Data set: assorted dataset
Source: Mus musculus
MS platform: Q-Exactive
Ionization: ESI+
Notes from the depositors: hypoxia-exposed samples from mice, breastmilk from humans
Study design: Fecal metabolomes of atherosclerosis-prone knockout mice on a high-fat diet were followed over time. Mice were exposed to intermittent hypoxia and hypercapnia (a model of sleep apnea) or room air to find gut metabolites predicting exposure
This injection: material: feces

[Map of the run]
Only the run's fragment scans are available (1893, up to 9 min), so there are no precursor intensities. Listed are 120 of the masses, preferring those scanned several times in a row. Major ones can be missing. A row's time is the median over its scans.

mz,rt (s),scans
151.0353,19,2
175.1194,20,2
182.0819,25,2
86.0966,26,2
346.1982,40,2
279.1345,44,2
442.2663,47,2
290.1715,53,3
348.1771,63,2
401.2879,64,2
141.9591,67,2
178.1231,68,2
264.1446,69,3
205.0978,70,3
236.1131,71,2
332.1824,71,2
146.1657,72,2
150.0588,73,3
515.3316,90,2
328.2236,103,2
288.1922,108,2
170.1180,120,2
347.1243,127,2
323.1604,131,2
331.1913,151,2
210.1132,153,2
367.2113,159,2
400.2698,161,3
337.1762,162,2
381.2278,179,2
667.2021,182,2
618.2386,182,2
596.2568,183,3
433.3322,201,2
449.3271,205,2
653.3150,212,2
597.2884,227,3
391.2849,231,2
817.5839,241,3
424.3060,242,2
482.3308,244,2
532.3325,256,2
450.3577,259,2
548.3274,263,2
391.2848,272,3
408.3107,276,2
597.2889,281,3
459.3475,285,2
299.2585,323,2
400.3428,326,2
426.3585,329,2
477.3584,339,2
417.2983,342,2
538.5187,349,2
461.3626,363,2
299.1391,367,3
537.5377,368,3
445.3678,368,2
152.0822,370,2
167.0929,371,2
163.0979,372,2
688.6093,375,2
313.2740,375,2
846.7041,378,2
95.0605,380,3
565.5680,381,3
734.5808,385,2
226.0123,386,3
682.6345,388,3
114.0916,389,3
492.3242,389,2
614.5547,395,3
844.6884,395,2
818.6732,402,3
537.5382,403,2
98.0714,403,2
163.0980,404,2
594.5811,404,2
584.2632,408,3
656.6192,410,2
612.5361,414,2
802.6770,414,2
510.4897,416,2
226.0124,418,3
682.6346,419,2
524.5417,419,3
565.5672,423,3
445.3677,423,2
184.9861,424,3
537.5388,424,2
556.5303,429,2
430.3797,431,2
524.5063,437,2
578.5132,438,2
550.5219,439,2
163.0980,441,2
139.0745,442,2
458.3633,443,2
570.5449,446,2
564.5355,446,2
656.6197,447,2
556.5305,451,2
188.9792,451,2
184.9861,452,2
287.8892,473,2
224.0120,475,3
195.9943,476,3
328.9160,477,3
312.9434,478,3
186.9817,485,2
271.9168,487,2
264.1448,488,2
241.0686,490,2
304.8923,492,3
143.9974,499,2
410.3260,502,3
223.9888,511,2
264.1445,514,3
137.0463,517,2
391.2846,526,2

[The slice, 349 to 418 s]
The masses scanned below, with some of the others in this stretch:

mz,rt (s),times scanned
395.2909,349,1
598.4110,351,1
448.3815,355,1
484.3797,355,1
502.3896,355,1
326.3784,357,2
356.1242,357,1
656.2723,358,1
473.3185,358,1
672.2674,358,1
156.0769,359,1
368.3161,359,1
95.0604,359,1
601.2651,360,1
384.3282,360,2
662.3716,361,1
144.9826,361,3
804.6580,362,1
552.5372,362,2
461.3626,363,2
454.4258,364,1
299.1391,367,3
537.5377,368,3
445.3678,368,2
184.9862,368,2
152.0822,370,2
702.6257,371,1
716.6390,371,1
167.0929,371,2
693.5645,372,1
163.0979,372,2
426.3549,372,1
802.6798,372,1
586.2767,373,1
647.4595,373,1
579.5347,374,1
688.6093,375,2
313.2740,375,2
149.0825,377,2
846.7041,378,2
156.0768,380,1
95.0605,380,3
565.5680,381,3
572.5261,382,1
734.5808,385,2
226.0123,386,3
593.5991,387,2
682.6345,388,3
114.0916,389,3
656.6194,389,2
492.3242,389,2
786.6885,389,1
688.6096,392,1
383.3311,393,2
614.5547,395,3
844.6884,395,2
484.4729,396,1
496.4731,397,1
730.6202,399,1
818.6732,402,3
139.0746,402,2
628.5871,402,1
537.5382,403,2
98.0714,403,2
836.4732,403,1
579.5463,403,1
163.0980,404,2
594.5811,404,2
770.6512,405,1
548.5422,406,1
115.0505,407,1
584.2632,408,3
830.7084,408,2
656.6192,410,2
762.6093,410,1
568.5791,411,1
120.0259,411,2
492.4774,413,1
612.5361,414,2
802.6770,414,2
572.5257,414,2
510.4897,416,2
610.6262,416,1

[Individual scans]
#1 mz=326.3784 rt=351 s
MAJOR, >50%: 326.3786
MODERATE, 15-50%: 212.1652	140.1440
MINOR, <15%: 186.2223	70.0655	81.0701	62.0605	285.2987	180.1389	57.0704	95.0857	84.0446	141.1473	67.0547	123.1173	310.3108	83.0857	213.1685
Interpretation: Ion formula C22H48N+; adduct and structure open. This scan alone may not settle the call.

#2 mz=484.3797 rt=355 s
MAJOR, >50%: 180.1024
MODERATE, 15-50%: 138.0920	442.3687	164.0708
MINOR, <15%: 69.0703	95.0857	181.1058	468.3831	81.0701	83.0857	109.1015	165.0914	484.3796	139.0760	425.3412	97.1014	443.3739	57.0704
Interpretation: The ion is best explained as C31H50NO3+.
Annotated peaks:
- 57.0704 = C4H9+
- 69.0703 = C5H9+
- 81.0701 = C6H9+
- 83.0857 = C6H11+
- 95.0857 = C7H11+
- 97.1014 = C7H13+
- 109.1015 = C8H13+
- 138.0920 = C8H12NO+
- 139.0760 = C8H11O2+
- 164.0708 = C9H10NO2+
- 165.0914 = C10H13O2+
- 180.1024 = C10H14NO2+
- 425.3412 = C29H45O2+ loss of C2H5NO
- 442.3687 = C29H48NO2+ loss of C2H2O
- 484.3796 = C31H50NO3+ precursor

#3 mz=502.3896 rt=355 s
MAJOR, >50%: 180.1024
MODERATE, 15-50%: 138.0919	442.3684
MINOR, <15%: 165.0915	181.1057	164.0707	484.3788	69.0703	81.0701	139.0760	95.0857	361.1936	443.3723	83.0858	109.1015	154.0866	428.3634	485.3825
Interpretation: Best ion formula, uncertain: C31H52NO4+.
Annotated peaks:
- 69.0703 = C5H9+
- 81.0701 = C6H9+
- 83.0858 = C6H11+
- 95.0857 = C7H11+
- 109.1015 = C8H13+
- 138.0919 = C8H12NO+
- 139.0760 = C8H11O2+
- 164.0707 = C9H10NO2+
- 165.0915 = C10H13O2+
- 180.1024 = C10H14NO2+
- 442.3684 = C29H48NO2+ loss of C2H4O2
- 484.3788 = C31H50NO3+ loss of H2O

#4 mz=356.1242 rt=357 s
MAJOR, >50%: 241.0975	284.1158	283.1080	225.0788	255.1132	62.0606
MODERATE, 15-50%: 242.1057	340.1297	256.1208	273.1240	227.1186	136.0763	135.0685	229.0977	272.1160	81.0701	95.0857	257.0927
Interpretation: Formula candidates: C18H18N3O5+ 0.81. The first would be C18H17N3O5 as [M+H]+. Assuming C18H18N3O5+: fragments: 283.1080 C16H15N2O3+, 273.1240 C15H17N2O3+, 257.0927 C14H13N2O3+, 255.1132 C15H15N2O2+, 241.0975 C14H13N2O2+, 229.0977 C13H13N2O2+, 227.1186 C14H15N2O+, 136.0763 C8H10NO+, 95.0857 C7H11+, 81.0701 C6H9+, 62.0606 C2H8NO+.

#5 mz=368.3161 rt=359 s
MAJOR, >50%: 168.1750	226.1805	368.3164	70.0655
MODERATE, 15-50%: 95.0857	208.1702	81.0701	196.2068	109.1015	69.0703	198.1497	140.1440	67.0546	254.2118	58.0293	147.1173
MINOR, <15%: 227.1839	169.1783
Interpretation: Best ion formula, uncertain: C22H42NO3+.
Annotated peaks:
- 58.0293 = C2H4NO+
- 67.0546 = C5H7+
- 69.0703 = C5H9+
- 70.0655 = C4H8N+
- 81.0701 = C6H9+
- 95.0857 = C7H11+
- 109.1015 = C8H13+
- 140.1440 = C9H18N+
- 147.1173 = C11H15+
- 168.1750 = C11H22N+
- 196.2068 = C13H26N+
- 198.1497 = C11H20NO2+
- 208.1702 = C13H22NO+
- 226.1805 = C13H24NO2+
- 254.2118 = C15H28NO2+
- 368.3164 = C22H42NO3+ precursor

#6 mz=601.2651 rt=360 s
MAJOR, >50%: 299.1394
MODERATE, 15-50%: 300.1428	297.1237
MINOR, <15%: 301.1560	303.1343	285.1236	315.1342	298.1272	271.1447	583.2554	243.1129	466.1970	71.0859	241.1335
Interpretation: Ion C33H37N4O7+, likely [M+H]+ of C33H36N4O7; structure open. Likely class: Tetrapyrroles and derivatives.
Annotated peaks:
- 285.1236 = C16H17N2O3+
- 297.1237 = C17H17N2O3+
- 299.1394 = C17H19N2O3+
- 301.1560 = C17H21N2O3+
- 303.1343 = C16H19N2O4+
- 315.1342 = C17H19N2O4+

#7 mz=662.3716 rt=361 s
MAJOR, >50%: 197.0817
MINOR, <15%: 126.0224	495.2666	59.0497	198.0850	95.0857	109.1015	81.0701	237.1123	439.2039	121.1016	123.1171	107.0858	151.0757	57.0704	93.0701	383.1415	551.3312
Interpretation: Best ion formula, uncertain: C36H56NO8S+.
Structure candidates for C36H55NO8S [M+H]+, most likely first:
- COc1c(O)c(C)c(CC=C(C)CCC=C(C)CCC=C(C)CCC=C(C)CCC=C(C)C(=O)NCCS(=O)(=O)O)c(O)c1OC (in silico), p=0.11
- something else, p=0.89
Annotated peaks:
- 57.0704 = C4H9+
- 59.0497 = C3H7O+
- 81.0701 = C6H9+
- 93.0701 = C7H9+
- 95.0857 = C7H11+
- 107.0858 = C8H11+
- 109.1015 = C8H13+
- 121.1016 = C9H13+
- 123.1171 = C9H15+
- 126.0224 = C2H8NO3S+
- 151.0757 = C9H11O2+
- 197.0817 = C10H13O4+
- 237.1123 = C13H17O4+
- 495.2666 = C26H41NO6S+•

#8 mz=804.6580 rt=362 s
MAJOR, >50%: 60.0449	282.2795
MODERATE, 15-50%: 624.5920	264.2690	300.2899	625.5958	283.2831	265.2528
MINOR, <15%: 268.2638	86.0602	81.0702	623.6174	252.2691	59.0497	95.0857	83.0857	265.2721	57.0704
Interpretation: Low-mass fragments fit 95.0857 C7H11+, 86.0602 C4H8NO+, 83.0857 C6H11+, 81.0702 C6H9+, 60.0449 C2H6NO+, 59.0497 C3H7O+, 57.0704 C4H9+.

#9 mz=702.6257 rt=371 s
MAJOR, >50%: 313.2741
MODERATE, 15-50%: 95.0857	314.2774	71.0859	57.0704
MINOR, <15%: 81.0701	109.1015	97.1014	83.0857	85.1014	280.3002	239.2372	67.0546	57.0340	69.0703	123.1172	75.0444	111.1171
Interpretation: Ion C41H84NO7+, likely [M+NH4]+ of C41H80O7; structure open.
Annotated peaks:
- 57.0340 = C3H5O+
- 57.0704 = C4H9+
- 67.0546 = C5H7+
- 69.0703 = C5H9+
- 71.0859 = C5H11+
- 75.0444 = C3H7O2+
- 81.0701 = C6H9+
- 83.0857 = C6H11+
- 85.1014 = C6H13+
- 95.0857 = C7H11+
- 97.1014 = C7H13+
- 109.1015 = C8H13+
- 111.1171 = C8H15+
- 123.1172 = C9H15+
- 239.2372 = C16H31O+
- 280.3002 = C19H38N+
- 313.2741 = C19H37O3+

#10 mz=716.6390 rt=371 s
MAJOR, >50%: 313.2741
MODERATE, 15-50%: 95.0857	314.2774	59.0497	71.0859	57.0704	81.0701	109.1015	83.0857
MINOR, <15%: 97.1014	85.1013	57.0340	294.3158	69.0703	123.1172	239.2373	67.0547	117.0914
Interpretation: Formula candidates: C42H86NO7+ 0.43. Low-mass fragments fit 123.1172 C9H15+, 117.0914 C6H13O2+, 109.1015 C8H13+, 97.1014 C7H13+, 95.0857 C7H11+, 85.1013 C6H13+, 83.0857 C6H11+, 81.0701 C6H9+, 71.0859 C5H11+, 69.0703 C5H9+, 67.0547 C5H7+, 59.0497 C3H7O+, 57.0704 C4H9+, 57.0340 C3H5O+.

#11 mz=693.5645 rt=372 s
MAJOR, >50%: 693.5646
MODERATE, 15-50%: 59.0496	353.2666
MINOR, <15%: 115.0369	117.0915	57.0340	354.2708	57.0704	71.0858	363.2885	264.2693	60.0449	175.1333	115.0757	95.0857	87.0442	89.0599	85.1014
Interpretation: Best ion formula, uncertain: C40H78NaO7+.
Annotated peaks:
- 57.0340 = C3H5O+
- 57.0704 = C4H9+
- 59.0496 = C3H7O+
- 71.0858 = C5H11+
- 85.1014 = C6H13+
- 87.0442 = C4H7O2+
- 95.0857 = C7H11+
- 115.0369 = C3H8NaO3+
- 115.0757 = C6H11O2+
- 117.0915 = C6H13O2+
- 175.1333 = C9H19O3+
- 353.2666 = C19H38NaO4+
- 363.2885 = C21H40NaO3+
- 693.5646 = C40H78NaO7+ precursor

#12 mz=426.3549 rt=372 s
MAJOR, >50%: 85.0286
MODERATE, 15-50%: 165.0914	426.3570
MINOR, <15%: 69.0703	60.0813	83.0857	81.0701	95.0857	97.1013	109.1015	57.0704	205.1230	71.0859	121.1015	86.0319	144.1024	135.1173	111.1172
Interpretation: Low-mass fragments fit 109.1015 C8H13+, 97.1013 C7H13+, 95.0857 C7H11+, 85.0286 C4H5O2+, 83.0857 C6H11+, 81.0701 C6H9+, 69.0703 C5H9+, 60.0813 C3H10N+, 57.0704 C4H9+. Commonly read as 85.0286 (the acylcarnitine marker), though other structures fit.

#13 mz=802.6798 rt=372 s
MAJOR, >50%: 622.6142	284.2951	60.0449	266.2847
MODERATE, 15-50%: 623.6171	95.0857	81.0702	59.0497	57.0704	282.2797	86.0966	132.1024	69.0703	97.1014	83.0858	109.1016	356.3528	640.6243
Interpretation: Tentatively the lipid HexCer 40:0;O3 (C46H91NO9, [M+H]+).
Annotated peaks:
- 57.0704 = C4H9+
- 59.0497 = C3H7O+
- 60.0449 = C2H6NO+
- 69.0703 = C5H9+
- 81.0702 = C6H9+
- 83.0858 = C6H11+
- 86.0966 = C5H12N+
- 95.0857 = C7H11+
- 97.1014 = C7H13+
- 109.1016 = C8H13+
- 132.1024 = C6H14NO2+
- 266.2847 = C18H36N+
- 282.2797 = C18H36NO+
- 284.2951 = C18H38NO+
- 356.3528 = C22H46NO2+
- 622.6142 = C40H80NO3+
- 640.6243 = C40H82NO4+

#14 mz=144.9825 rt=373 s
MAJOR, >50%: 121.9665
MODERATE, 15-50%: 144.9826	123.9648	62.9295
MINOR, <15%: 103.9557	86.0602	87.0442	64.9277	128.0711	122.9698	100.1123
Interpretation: Likely inorganic or metal-containing ion.

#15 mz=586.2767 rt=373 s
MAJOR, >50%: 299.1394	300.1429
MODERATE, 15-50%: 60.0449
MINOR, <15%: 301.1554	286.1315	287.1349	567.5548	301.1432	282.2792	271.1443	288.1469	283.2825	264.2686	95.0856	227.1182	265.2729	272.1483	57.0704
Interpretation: Formula candidates: C30H40N3O9+ 0.17. Low-mass fragments fit 60.0449 C2H6NO+.

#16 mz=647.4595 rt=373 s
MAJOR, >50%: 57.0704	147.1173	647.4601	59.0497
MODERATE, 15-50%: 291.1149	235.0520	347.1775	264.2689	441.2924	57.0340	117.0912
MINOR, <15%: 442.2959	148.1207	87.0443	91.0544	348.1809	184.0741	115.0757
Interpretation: Low-mass fragments fit 147.1173 C11H15+, 117.0912 C6H13O2+, 115.0757 C6H11O2+, 91.0544 C7H7+, 87.0443 C4H7O2+, 59.0497 C3H7O+, 57.0704 C4H9+, 57.0340 C3H5O+.

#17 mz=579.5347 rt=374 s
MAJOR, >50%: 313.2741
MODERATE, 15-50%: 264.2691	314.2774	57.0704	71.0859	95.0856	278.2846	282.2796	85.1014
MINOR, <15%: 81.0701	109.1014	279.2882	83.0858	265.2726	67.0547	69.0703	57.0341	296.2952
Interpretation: Best ion formula, uncertain: C37H71O4+.
Annotated peaks:
- 57.0341 = C3H5O+
- 57.0704 = C4H9+
- 67.0547 = C5H7+
- 69.0703 = C5H9+
- 71.0859 = C5H11+
- 81.0701 = C6H9+
- 83.0858 = C6H11+
- 85.1014 = C6H13+
- 95.0856 = C7H11+
- 109.1014 = C8H13+
- 313.2741 = C19H37O3+

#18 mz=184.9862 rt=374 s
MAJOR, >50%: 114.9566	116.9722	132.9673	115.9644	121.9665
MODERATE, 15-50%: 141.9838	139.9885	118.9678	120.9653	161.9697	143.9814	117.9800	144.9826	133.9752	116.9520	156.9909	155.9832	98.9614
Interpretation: Likely inorganic or metal-containing ion.

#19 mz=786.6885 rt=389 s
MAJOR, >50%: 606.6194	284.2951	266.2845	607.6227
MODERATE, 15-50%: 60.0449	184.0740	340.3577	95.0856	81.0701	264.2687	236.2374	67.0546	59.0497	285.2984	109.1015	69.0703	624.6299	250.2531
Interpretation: Low-mass fragments fit 109.1015 C8H13+, 95.0856 C7H11+, 81.0701 C6H9+, 69.0703 C5H9+, 67.0546 C5H7+, 60.0449 C2H6NO+, 59.0497 C3H7O+.

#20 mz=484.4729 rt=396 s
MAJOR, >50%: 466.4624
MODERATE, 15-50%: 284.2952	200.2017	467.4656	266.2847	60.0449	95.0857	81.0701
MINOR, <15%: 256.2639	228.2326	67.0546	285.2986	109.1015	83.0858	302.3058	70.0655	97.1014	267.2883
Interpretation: Ion C30H62NO3+, likely [M+H]+ of C30H61NO3; structure open. Likely class: Sphingolipids.
Annotated peaks:
- 60.0449 = C2H6NO+
- 67.0546 = C5H7+
- 70.0655 = C4H8N+
- 81.0701 = C6H9+
- 83.0858 = C6H11+
- 95.0857 = C7H11+
- 97.1014 = C7H13+
- 109.1015 = C8H13+
- 200.2017 = C12H26NO+
- 228.2326 = C14H30NO+
- 256.2639 = C16H34NO+
- 266.2847 = C18H36N+
- 284.2952 = C18H38NO+
- 302.3058 = C18H40NO2+
- 466.4624 = C30H60NO2+ loss of H2O

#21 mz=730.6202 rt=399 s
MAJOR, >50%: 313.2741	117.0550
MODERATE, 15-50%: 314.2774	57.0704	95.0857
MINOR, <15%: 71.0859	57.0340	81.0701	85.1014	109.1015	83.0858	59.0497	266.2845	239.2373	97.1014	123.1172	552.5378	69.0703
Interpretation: Best formula C42H83NO8 as [M+H]+; not identified further.
Annotated peaks:
- 57.0340 = C3H5O+
- 57.0704 = C4H9+
- 59.0497 = C3H7O+
- 69.0703 = C5H9+
- 71.0859 = C5H11+
- 81.0701 = C6H9+
- 83.0858 = C6H11+
- 85.1014 = C6H13+
- 95.0857 = C7H11+
- 97.1014 = C7H13+
- 109.1015 = C8H13+
- 117.0550 = C5H9O3+
- 123.1172 = C9H15+
- 239.2373 = C16H31O+
- 266.2845 = C18H36N+
- 313.2741 = C19H37O3+
- 552.5378 = C35H70NO3+

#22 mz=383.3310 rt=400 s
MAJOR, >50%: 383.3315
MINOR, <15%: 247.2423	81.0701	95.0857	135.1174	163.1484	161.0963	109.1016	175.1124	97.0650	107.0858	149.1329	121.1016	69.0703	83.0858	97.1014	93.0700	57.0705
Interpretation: [M+H]+ of C27H42O. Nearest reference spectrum Cholest-4,6-Dien-3-One, CC(C)CCCC(C)C1CCC2C3C=CC4=CC(=O)CCC4(C)C3CCC12C; the fit is partial, so an isomer is as likely. Alternative with the same formula: CC(C)CCCC(C)C1CCC2C3=CC=C4CC(=O)CCC4(C)C3CCC21C. Compound class: Steroids and steroid derivatives.
Annotated peaks:
- 81.0701 = C6H9+
- 83.0858 = C6H11+
- 93.0700 = C7H9+
- 95.0857 = C7H11+
- 97.0650 = C6H9O+
- 97.1014 = C7H13+
- 107.0858 = C8H11+
- 109.1016 = C8H13+
- 121.1016 = C9H13+
- 135.1174 = C10H15+
- 149.1329 = C11H17+
- 161.0963 = C11H13O+
- 163.1484 = C12H19+
- 175.1124 = C12H15O+
- 247.2423 = C18H31+
- 383.3315 = C27H43O+ precursor

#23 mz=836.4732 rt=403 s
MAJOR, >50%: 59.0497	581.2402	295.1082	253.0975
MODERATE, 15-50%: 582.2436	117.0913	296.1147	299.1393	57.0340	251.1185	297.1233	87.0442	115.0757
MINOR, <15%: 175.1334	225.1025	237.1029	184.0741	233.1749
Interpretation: Low-mass fragments fit 117.0913 C6H13O2+, 115.0757 C6H11O2+, 87.0442 C4H7O2+, 59.0497 C3H7O+, 57.0340 C3H5O+.

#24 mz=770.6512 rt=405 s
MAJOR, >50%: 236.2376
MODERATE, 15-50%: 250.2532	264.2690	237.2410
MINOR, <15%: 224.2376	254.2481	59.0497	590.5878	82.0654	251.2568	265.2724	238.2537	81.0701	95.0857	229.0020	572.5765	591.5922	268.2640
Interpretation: Tentatively the lipid HexCer 39:1;O2 (C45H87NO8, [M+H]+).
Annotated peaks:
- 59.0497 = C3H7O+
- 82.0654 = C5H8N+
- 224.2376 = C15H30N+
- 236.2376 = C16H30N+
- 250.2532 = C17H32N+
- 254.2481 = C16H32NO+
- 264.2690 = C18H34N+
- 590.5878 = C39H76NO2+

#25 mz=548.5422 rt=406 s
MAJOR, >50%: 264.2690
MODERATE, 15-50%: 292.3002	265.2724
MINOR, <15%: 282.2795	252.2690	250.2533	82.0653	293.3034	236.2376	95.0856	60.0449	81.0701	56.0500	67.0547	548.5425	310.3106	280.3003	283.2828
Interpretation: The fragments point to ceramide: Cer 18:1;O2/18:0, C36H71NO3, [M+H-H2O]+. Double-bond positions are not determined.
Annotated peaks:
- 82.0653 = C5H8N+
- 250.2533 = C17H32N+
- 252.2690 = C17H34N+
- 264.2690 = C18H34N+
- 282.2795 = C18H36NO+
- 292.3002 = C20H38N+
- 548.5425 = C36H70NO2+ precursor

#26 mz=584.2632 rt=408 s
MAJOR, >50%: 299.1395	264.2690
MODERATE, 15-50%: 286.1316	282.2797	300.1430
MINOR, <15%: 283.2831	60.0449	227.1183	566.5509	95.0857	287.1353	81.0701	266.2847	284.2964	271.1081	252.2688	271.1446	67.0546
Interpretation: Low-mass fragments fit 95.0857 C7H11+, 81.0701 C6H9+, 60.0449 C2H6NO+.

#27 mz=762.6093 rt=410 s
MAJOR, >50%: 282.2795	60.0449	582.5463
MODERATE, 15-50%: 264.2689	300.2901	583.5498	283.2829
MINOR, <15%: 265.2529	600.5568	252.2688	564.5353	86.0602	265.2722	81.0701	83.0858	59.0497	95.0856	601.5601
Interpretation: Ion C42H84NO10+, likely [M+H]+ of C42H83NO10; structure open. Likely class: Sphingolipids.
Annotated peaks:
- 59.0497 = C3H7O+
- 60.0449 = C2H6NO+
- 81.0701 = C6H9+
- 83.0858 = C6H11+
- 86.0602 = C4H8NO+
- 95.0856 = C7H11+
- 252.2688 = C17H34N+
- 264.2689 = C18H34N+
- 265.2529 = C18H33O+
- 282.2795 = C18H36NO+
- 300.2901 = C18H38NO2+
- 564.5353 = C36H70NO3+
- 582.5463 = C36H72NO4+
- 600.5568 = C36H74NO5+

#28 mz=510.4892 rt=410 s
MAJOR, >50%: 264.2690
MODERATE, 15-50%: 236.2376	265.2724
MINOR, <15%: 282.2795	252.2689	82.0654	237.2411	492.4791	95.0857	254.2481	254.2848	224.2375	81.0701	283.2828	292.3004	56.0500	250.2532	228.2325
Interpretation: Level 3: Cer 18:1;O2/14:0 | C32H63NO3 | [M+H]+.
Annotated peaks:
- 82.0654 = C5H8N+
- 236.2376 = C16H30N+
- 252.2689 = C17H34N+
- 264.2690 = C18H34N+
- 282.2795 = C18H36NO+

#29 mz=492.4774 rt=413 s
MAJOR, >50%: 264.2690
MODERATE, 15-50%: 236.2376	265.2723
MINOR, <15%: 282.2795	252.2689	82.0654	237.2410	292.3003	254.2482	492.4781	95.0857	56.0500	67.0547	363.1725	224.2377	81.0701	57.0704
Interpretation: Elutes with scan 28, and together they fit one molecule, C32H63NO3, as [M+H]+ there and [M+H-H2O]+ here. Level 3: Cer 18:1;O2/14:0 | C32H63NO3 | [M+H-H2O]+.
Annotated peaks:
- 82.0654 = C5H8N+
- 236.2376 = C16H30N+
- 252.2689 = C17H34N+
- 264.2690 = C18H34N+
- 282.2795 = C18H36NO+
- 292.3003 = C20H38N+
- 492.4781 = C32H62NO2+ precursor

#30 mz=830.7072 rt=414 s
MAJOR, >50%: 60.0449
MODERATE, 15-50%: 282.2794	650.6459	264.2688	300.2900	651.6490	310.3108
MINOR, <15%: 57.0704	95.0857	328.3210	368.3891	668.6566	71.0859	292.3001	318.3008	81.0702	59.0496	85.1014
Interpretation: Ion C48H96NO9+, likely [M+H]+ of C48H95NO9; structure open.
Annotated peaks:
- 57.0704 = C4H9+
- 59.0496 = C3H7O+
- 60.0449 = C2H6NO+
- 71.0859 = C5H11+
- 81.0702 = C6H9+
- 85.1014 = C6H13+
- 95.0857 = C7H11+
- 264.2688 = C18H34N+
- 282.2794 = C18H36NO+
- 292.3001 = C20H38N+
- 300.2900 = C18H38NO2+
- 310.3108 = C20H40NO+
- 318.3008 = C18H40NO3+
- 328.3210 = C20H42NO2+
- 368.3891 = C24H50NO+
- 650.6459 = C42H84NO3+
- 668.6566 = C42H86NO4+

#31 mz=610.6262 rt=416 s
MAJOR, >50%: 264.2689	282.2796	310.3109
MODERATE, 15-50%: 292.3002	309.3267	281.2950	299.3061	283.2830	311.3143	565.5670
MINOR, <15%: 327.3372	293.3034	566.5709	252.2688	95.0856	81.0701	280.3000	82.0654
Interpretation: Ion formula C38H80N3O2+; adduct and structure open. Another ion of the same compound would help confirm this.
Annotated peaks:
- 81.0701 = C6H9+
- 82.0654 = C5H8N+
- 95.0856 = C7H11+
- 252.2688 = C17H34N+
- 264.2689 = C18H34N+
- 280.3000 = C19H38N+
- 281.2950 = C18H37N2+
- 282.2796 = C18H36NO+
- 292.3002 = C20H38N+
- 299.3061 = C18H39N2O+
- 309.3267 = C20H41N2+
- 310.3109 = C20H40NO+
- 327.3372 = C20H43N2O+
- 565.5670 = C36H73N2O2+ loss of C2H7N

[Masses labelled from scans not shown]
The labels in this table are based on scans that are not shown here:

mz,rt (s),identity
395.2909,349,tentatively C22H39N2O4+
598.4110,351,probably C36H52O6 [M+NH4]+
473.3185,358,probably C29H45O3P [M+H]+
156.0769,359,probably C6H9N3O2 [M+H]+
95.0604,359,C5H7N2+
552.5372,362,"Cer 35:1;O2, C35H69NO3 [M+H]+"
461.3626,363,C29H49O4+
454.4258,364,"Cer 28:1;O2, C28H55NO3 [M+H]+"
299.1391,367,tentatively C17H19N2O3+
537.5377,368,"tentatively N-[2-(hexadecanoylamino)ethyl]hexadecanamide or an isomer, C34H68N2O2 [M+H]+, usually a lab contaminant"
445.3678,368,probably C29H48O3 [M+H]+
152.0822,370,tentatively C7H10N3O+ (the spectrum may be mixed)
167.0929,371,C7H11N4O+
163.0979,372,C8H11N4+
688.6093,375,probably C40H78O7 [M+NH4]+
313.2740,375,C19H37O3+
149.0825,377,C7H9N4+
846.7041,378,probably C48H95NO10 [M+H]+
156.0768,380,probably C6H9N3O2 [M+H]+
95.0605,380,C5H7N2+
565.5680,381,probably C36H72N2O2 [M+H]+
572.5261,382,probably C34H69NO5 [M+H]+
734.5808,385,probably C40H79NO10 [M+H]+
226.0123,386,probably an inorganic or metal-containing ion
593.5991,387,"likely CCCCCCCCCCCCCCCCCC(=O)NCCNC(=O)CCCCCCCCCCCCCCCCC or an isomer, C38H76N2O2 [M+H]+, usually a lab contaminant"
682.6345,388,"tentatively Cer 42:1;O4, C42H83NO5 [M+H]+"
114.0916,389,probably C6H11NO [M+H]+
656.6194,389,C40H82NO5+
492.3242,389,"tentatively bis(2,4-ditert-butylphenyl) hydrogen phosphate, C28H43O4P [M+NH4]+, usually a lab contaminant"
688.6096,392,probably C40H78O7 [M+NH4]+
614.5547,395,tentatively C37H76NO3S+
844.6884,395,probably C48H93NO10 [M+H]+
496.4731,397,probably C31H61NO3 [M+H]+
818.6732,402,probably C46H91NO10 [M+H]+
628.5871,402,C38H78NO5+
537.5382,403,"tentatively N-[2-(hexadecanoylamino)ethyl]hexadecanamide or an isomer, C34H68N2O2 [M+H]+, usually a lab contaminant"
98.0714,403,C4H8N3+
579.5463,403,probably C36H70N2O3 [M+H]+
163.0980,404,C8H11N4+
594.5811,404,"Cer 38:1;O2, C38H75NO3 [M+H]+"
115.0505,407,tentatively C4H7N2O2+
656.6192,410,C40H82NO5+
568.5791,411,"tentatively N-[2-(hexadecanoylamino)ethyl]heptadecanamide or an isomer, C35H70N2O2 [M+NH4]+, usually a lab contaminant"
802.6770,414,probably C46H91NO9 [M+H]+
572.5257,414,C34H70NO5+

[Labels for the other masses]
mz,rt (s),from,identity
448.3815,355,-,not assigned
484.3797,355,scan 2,C31H50NO3+
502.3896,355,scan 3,tentatively C31H52NO4+
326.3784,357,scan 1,probably C22H48N+
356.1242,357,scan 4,not assigned
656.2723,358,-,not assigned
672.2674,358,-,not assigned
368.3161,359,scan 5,tentatively C22H42NO3+
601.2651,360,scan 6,probably C33H36N4O7 [M+H]+
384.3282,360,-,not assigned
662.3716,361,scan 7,tentatively C36H56NO8S+
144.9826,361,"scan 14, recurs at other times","probably an inorganic or metal-containing ion (perhaps background, or a peak's tail)"
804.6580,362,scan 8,not assigned
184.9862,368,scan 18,probably an inorganic or metal-containing ion
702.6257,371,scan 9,probably C41H80O7 [M+NH4]+
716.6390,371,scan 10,not assigned
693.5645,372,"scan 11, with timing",probably [M+Na]+ of the molecule that gives 688.6093 (C40H78O7)
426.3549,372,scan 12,not assigned
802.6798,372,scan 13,"tentatively HexCer 40:0;O3, C46H91NO9 [M+H]+"
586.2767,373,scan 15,not assigned
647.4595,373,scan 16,not assigned
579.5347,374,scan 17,tentatively C37H71O4+
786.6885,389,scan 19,not assigned
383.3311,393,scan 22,"tentatively Cholest-4,6-Dien-3-One or an isomer, C27H42O [M+H]+"
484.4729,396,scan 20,probably C30H61NO3 [M+H]+
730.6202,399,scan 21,probably C42H83NO8 [M+H]+
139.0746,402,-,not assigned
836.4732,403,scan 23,not assigned
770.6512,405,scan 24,"tentatively HexCer 39:1;O2, C45H87NO8 [M+H]+"
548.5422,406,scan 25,"Cer 18:1;O2/18:0, C36H71NO3 [M+H-H2O]+"
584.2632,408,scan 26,not assigned
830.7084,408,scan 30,probably C48H95NO9 [M+H]+
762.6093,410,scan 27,probably C42H83NO10 [M+H]+
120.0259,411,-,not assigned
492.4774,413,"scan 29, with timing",probably [M+H-H2O]+ of the molecule that gives 510.4897 (Cer 18:1;O2/14:0)
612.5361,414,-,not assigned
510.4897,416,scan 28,"Cer 18:1;O2/14:0, C32H63NO3 [M+H]+"
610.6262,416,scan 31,probably C38H80N3O2+

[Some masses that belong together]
- At 375 s, 2 masses probably come from one molecule, C40H78O7: 688.6093 [M+NH4]+ and 693.5645 [M+Na]+.
- At 416 s, 2 masses probably come from one molecule, Cer 18:1;O2/14:0 (C32H63NO3): 510.4897 [M+H]+ and 492.4774 [M+H-H2O]+.